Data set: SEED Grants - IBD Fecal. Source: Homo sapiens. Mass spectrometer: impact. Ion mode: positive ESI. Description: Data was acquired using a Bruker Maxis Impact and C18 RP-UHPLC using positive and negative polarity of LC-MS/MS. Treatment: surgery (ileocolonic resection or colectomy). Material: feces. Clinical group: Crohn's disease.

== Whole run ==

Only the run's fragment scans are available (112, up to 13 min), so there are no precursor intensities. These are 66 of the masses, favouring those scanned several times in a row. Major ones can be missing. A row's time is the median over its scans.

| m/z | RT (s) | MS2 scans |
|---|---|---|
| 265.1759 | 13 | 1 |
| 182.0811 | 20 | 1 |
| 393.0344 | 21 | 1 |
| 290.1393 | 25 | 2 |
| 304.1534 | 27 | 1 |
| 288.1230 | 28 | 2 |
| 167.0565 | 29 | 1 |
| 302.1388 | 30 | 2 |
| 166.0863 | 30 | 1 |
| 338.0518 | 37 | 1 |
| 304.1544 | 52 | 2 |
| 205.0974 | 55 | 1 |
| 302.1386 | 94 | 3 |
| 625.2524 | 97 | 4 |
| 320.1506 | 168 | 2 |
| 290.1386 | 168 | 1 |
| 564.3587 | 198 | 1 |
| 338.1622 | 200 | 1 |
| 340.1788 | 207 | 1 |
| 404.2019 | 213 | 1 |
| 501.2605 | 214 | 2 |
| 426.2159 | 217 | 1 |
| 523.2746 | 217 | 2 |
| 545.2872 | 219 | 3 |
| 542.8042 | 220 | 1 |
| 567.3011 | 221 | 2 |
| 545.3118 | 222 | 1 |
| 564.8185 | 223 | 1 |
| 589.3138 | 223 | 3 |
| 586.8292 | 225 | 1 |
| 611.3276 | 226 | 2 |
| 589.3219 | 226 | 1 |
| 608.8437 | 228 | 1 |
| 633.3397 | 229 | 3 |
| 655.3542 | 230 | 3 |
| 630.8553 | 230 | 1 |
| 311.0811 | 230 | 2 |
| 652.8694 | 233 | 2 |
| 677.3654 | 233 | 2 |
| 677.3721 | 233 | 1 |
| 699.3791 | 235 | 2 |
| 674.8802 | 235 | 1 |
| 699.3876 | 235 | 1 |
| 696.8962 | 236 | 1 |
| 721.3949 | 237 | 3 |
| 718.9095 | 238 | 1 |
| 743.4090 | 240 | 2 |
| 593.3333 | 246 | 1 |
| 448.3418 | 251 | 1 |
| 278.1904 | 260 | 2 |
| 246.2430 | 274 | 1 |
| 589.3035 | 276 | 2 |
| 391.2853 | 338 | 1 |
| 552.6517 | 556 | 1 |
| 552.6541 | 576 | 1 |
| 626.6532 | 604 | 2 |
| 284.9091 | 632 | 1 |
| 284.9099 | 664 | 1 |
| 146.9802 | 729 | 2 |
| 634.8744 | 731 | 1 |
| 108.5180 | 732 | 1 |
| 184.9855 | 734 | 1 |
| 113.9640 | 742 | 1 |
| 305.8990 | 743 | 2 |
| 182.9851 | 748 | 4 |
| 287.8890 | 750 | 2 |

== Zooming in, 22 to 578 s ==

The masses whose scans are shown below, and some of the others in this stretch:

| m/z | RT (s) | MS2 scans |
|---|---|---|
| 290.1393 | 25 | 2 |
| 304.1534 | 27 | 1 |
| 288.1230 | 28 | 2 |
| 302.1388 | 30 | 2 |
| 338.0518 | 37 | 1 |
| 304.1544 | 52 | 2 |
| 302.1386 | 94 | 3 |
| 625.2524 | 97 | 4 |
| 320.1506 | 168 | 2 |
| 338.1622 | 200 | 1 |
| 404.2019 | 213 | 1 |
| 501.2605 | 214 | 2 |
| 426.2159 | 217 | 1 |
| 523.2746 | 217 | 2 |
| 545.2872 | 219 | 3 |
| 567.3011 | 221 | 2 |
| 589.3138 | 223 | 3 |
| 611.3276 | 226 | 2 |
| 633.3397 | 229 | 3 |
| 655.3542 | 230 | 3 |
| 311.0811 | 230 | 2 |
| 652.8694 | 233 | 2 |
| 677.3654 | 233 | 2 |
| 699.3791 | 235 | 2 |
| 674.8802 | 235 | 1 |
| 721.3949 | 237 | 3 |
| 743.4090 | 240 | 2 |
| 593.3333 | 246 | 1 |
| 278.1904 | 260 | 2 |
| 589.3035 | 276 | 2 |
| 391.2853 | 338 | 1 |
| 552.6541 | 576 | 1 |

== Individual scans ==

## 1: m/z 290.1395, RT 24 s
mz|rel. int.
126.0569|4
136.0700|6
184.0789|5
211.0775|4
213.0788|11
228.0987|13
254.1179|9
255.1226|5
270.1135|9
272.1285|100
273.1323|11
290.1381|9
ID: Best ion formula, uncertain: C16H20NO4+.
Assigned peaks: 254.1179 C16H16NO2+; 272.1285 C16H18NO3+; 290.1381 precursor

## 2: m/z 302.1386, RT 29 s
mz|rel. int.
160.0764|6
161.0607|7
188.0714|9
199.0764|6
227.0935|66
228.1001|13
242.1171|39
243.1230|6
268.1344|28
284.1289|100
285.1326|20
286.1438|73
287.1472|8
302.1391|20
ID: Likely Oxymorphone, CN1CCC23c4c5ccc(O)c4OC2C(=O)CCC3(O)C1C5 or a close isomer (C17H19NO4, [M+H]+).
Ranked candidates for C17H19NO4 [M+H]+: Oxymorphone, CN1CCC23c4c5ccc(O)c4OC2C(=O)CCC3(O)C1C5: 0.30; CN1CC2Cc3ccc(O)c4c3C3(C1)C(O4)C(=O)CCC23O: 0.10; CN1CCC23c4c5ccc(O)c4OC2C(=O)CCC3C1C5O: 0.08; CN1CCC23c4c5ccc(O)c4CC1C2(O)CCC(=O)C3O5: 0.07; not listed: 0.45
Assigned peaks: 160.0764 C10H10NO+; 161.0607 C10H9O2+; 188.0714 C11H10NO2+; 199.0764 C13H11O2+; 228.1001 C14H14NO2+; 242.1171 C15H16NO2+; 284.1289 C17H18NO3+; 302.1391 precursor

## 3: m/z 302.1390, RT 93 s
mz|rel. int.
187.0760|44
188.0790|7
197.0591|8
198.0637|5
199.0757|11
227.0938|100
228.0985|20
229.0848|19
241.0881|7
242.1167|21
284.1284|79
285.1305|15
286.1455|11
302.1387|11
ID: C17H20NO4+; most likely C17H19NO4 as [M+H]+. No structure assigned. Class: Phenanthrenes and derivatives.
Assigned peaks: 187.0760 C12H11O2+; 197.0591 C13H9O2+; 199.0757 C13H11O2+; 229.0848 C14H13O3+; 242.1167 C15H16NO2+; 284.1284 C17H18NO3+; 302.1387 precursor

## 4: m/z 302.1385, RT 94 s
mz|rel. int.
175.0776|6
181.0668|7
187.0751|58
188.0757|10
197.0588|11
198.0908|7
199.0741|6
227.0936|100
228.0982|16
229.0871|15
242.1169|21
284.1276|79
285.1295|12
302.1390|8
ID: C17H20NO4+; most likely C17H19NO4 as [M+H]+. No structure assigned.
Assigned peaks: 187.0751 C12H11O2+; 197.0588 C13H9O2+; 198.0908 C13H12NO+; 199.0741 C13H11O2+; 229.0871 C14H13O3+; 242.1169 C15H16NO2+; 284.1276 C17H18NO3+; 302.1390 precursor

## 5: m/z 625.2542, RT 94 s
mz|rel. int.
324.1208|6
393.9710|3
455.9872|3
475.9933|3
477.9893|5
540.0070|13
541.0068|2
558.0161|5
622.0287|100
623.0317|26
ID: Best ion formula, uncertain: C36H37N2O8+. Much of the strong signal is not assigned to this ion.

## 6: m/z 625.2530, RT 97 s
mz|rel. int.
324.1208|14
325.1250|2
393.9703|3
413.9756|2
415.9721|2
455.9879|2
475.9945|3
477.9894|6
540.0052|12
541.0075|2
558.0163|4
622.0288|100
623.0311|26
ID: Best ion formula, uncertain: C36H37N2O8+. Much of the strong signal is not assigned to this ion.

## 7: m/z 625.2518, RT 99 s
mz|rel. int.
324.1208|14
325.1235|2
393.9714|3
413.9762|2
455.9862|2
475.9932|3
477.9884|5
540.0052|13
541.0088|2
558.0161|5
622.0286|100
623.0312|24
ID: Best ion formula, uncertain: C36H37N2O8+. Much of the strong signal is not assigned to this ion.

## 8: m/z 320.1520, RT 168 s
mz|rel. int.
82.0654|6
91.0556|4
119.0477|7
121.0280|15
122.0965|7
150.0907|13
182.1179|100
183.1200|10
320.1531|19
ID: [M+H]+ of C17H21NO5; a weak lead is COC(=O)C1C(OC(=O)c2cccc(O)c2)CC2CCC1N2C or something close to it.
Ranked candidates for C17H21NO5 [M+H]+: COC(=O)C1C(OC(=O)c2cccc(O)c2)CC2CCC1N2C: 0.33; COC(=O)C1C(OC(=O)c2ccc(O)cc2)CC2CCC1N2C: 0.26; not listed: 0.41
Assigned peaks: 82.0654 C5H8N+; 119.0477 C8H7O+; 121.0280 C7H5O2+; 122.0965 C8H12N+; 150.0907 C9H12NO+; 182.1179 C10H16NO2+

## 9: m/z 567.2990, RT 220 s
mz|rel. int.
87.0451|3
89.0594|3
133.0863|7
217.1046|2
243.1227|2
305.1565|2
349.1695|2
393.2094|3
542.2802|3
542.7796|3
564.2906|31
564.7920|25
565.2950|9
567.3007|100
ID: Unknown.

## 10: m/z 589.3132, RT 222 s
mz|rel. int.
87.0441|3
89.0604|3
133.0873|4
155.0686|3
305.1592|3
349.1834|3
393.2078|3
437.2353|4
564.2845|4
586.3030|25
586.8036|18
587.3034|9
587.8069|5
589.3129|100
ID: Not annotated.

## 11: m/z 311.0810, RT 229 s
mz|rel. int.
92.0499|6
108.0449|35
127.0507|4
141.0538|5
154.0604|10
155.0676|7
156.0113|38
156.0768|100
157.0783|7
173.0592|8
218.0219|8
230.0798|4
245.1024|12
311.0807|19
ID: [M+H]+ of C12H14N4O4S, probably Sulfadimethoxine, COc1cc(NS(=O)(=O)c2ccc(N)cc2)nc(OC)n1.
Ranked candidates for C12H14N4O4S [M+H]+: Sulfadimethoxine, COc1cc(NS(=O)(=O)c2ccc(N)cc2)nc(OC)n1: 0.79; sulphamoprine, COc1cc(OC)nc(NS(=O)(=O)c2ccc(N)cc2)n1: 0.09; Sulfadoxine, COc1ncnc(NS(=O)(=O)c2ccc(N)cc2)c1OC: 0.05; not listed: 0.07
Assigned peaks: 92.0499 C6H6N+ (piece *c1ccc(N)cc1); 108.0449 C6H6NO+; 127.0507 C5H7N2O2+; 141.0538 C7H9O3+; 154.0604 C6H8N3O2+ (piece *Nc1cc(OC)nc(OC)n1); 156.0113 C6H6NO2S+ (piece *S(=O)(=O)c1ccc(N)cc1); 156.0768 C6H10N3O2+ (piece *Nc1cc(OC)nc(OC)n1); 218.0219 C6H8N3O4S+ (piece *S(=O)(=O)Nc1cc(OC)nc(OC)n1); 245.1024 C12H13N4O2+; 311.0807 precursor

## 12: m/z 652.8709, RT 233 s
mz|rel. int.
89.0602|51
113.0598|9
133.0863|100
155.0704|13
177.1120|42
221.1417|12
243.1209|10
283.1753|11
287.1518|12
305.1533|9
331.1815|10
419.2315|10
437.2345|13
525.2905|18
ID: No annotation.

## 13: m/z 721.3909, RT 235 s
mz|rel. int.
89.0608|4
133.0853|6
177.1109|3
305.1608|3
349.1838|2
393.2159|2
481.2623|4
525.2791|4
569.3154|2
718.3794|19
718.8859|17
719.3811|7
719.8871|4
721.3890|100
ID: No annotation.

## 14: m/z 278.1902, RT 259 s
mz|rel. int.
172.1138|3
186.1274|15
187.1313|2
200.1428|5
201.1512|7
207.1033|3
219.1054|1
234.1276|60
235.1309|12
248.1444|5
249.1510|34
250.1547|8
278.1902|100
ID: Ranked ion formulas (unconfirmed): C20H24N+, score 0.96. Top candidate: [M+H]+ of C20H23N. Under C20H24N+: fragments: 248.1444 C18H18N+, 234.1276 C17H16N+, 200.1428 C14H18N+, 186.1274 C13H16N+.

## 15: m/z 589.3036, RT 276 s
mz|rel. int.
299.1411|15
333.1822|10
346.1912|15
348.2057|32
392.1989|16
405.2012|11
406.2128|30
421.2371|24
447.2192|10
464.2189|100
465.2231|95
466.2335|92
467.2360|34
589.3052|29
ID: C33H41N4O6+; most likely C33H40N4O6 as [M+H]+. No structure assigned.
Ranked candidates for C33H40N4O6 [M+H]+: CC=C1C(=CC2=NC(=Cc3[nH]c(CC4NC(=O)C(CC)=C4C)c(C)c3CCC(=O)O)C(CCC(=O)O)=C2C)NC(=O)C1C (in silico): 0.13; not listed: 0.87
Assigned peaks: 299.1411 C22H19O+; 346.1912 C22H24N3O+; 348.2057 C22H26N3O+; 405.2012 C21H29N2O6+; 465.2231 C28H33O6+; 589.3052 precursor

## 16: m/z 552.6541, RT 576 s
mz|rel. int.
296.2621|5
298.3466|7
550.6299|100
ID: Likely inorganic or metal-containing ion. This scan alone may not settle the call.

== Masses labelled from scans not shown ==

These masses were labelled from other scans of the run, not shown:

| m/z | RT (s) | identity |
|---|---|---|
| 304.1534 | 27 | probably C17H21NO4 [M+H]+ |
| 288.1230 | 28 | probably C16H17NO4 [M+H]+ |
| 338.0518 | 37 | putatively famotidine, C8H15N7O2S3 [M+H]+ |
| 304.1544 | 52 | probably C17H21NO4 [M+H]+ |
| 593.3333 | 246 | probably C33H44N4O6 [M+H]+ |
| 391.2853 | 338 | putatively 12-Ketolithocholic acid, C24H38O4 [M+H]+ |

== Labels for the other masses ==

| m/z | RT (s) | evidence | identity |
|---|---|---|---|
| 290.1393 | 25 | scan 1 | tentatively C16H20NO4+ |
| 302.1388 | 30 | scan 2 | likely Oxymorphone or an isomer, C17H19NO4 [M+H]+ |
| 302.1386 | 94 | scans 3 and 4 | probably C17H19NO4 [M+H]+ |
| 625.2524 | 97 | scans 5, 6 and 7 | tentatively C36H37N2O8+ (the spectrum may be mixed) |
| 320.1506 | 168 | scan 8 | tentatively COC(=O)C1C(OC(=O)c2cccc(O)c2)CC2CCC1N2C or an isomer, C17H21NO5 [M+H]+ |
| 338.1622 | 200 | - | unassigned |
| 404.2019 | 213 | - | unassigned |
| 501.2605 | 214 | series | likely an ethoxylated polymer, in a series 44.026 Da apart in neutral mass |
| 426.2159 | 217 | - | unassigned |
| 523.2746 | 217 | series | likely an ethoxylated polymer, in a series 44.026 Da apart in neutral mass |
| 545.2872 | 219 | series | likely an ethoxylated polymer, in a series 44.026 Da apart in neutral mass |
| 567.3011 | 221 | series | likely an ethoxylated polymer, in a series 44.026 Da apart in neutral mass |
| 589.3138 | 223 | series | likely an ethoxylated polymer, in a series 44.026 Da apart in neutral mass |
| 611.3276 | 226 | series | likely an ethoxylated polymer, in a series 44.026 Da apart in neutral mass |
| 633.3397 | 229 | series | likely an ethoxylated polymer, in a series 44.026 Da apart in neutral mass |
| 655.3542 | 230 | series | likely an ethoxylated polymer, in a series 44.026 Da apart in neutral mass |
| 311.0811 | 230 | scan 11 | likely Sulfadimethoxine, C12H14N4O4S [M+H]+, often an added standard |
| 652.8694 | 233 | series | likely an ethoxylated polymer, in a series 44.026 Da apart in neutral mass |
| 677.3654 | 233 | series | likely an ethoxylated polymer, in a series 44.026 Da apart in neutral mass |
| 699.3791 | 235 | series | likely an ethoxylated polymer, in a series 44.026 Da apart in neutral mass |
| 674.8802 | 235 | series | likely an ethoxylated polymer, in a series 44.026 Da apart in neutral mass |
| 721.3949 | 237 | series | likely an ethoxylated polymer, in a series 44.026 Da apart in neutral mass |
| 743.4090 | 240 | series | likely an ethoxylated polymer, in a series 44.026 Da apart in neutral mass |
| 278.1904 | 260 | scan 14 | unassigned |
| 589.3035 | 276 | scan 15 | probably C33H40N4O6 [M+H]+ |
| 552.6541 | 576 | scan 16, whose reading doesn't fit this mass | unassigned |